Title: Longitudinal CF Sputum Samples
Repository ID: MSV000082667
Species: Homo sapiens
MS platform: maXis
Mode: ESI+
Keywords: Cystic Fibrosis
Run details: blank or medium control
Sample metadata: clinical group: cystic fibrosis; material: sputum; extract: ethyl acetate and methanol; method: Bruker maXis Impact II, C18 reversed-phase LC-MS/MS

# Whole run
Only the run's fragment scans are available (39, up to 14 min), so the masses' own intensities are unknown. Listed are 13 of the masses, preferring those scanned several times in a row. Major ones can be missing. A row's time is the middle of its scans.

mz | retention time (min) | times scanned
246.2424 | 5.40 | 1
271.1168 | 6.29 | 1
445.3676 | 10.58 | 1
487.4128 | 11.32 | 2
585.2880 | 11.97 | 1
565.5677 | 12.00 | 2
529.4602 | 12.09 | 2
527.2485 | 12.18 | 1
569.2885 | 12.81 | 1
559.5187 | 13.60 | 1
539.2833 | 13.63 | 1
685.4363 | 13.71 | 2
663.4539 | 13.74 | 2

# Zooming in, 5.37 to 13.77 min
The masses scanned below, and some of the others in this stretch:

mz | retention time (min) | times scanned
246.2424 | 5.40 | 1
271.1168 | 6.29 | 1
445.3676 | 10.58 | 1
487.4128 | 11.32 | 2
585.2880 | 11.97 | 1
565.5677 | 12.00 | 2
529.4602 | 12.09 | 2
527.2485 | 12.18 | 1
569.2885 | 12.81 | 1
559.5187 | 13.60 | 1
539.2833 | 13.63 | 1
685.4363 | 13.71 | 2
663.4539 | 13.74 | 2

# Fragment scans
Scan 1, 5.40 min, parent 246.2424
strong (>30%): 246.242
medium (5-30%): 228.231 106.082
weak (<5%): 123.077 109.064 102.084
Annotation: Ion formula C14H32NO2+; adduct and structure open.

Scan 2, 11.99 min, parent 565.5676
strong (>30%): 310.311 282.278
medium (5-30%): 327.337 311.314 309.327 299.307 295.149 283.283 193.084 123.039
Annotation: [M+H]+ of C36H72N2O2; a weak lead is N-[2-(hexadecanoylamino)ethyl]octadecanamide, CCCCCCCCCCCCCCCCCC(=O)NCCNC(=O)CCCCCCCCCCCCCCC or something close to it.
Structure candidates for C36H72N2O2 [M+H]+, most likely first:
- N-[2-(hexadecanoylamino)ethyl]octadecanamide, CCCCCCCCCCCCCCCCCC(=O)NCCNC(=O)CCCCCCCCCCCCCCC: 0.40
- none of these: 0.60
Assigned peaks:
- m/z 282.278 C18H36NO+
- m/z 299.307 C18H39N2O+
- m/z 309.327 C20H41N2+
- m/z 310.311 C20H40NO+
- m/z 327.337 C20H43N2O+

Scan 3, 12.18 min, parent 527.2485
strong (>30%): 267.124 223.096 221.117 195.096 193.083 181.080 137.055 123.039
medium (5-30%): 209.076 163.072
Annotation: Tentative formulas, best first: C23H41N2NaO8P+ 0.08.

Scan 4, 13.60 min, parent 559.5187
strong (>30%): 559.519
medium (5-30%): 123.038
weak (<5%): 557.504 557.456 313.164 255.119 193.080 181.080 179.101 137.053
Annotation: Tentative composition C34H68N2NaO2+. Another ion of the same compound would help confirm this.

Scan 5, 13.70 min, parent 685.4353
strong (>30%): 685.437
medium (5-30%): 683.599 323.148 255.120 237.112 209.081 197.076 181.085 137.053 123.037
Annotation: Ion formula C42H63NaO4P+; adduct and structure open. Another ion of the same compound would help confirm this.

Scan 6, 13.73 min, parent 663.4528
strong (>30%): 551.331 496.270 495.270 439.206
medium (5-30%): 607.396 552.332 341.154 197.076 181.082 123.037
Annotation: Ion formula C42H64O4P+; adduct and structure open. A better scan would help confirm this.

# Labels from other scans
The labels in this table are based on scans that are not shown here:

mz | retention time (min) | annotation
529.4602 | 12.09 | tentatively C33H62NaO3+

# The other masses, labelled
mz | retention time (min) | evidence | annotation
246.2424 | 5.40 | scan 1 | probably C14H32NO2+
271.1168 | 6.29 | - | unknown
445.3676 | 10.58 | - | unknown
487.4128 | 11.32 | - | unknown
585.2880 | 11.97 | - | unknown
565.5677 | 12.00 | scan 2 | tentatively N-[2-(hexadecanoylamino)ethyl]octadecanamide or an isomer, C36H72N2O2 [M+H]+, usually a lab contaminant
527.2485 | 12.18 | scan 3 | unknown
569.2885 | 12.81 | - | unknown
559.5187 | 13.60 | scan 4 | tentatively C34H68N2NaO2+
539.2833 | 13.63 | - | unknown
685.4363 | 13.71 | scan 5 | probably C42H63NaO4P+
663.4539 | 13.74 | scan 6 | probably C42H64O4P+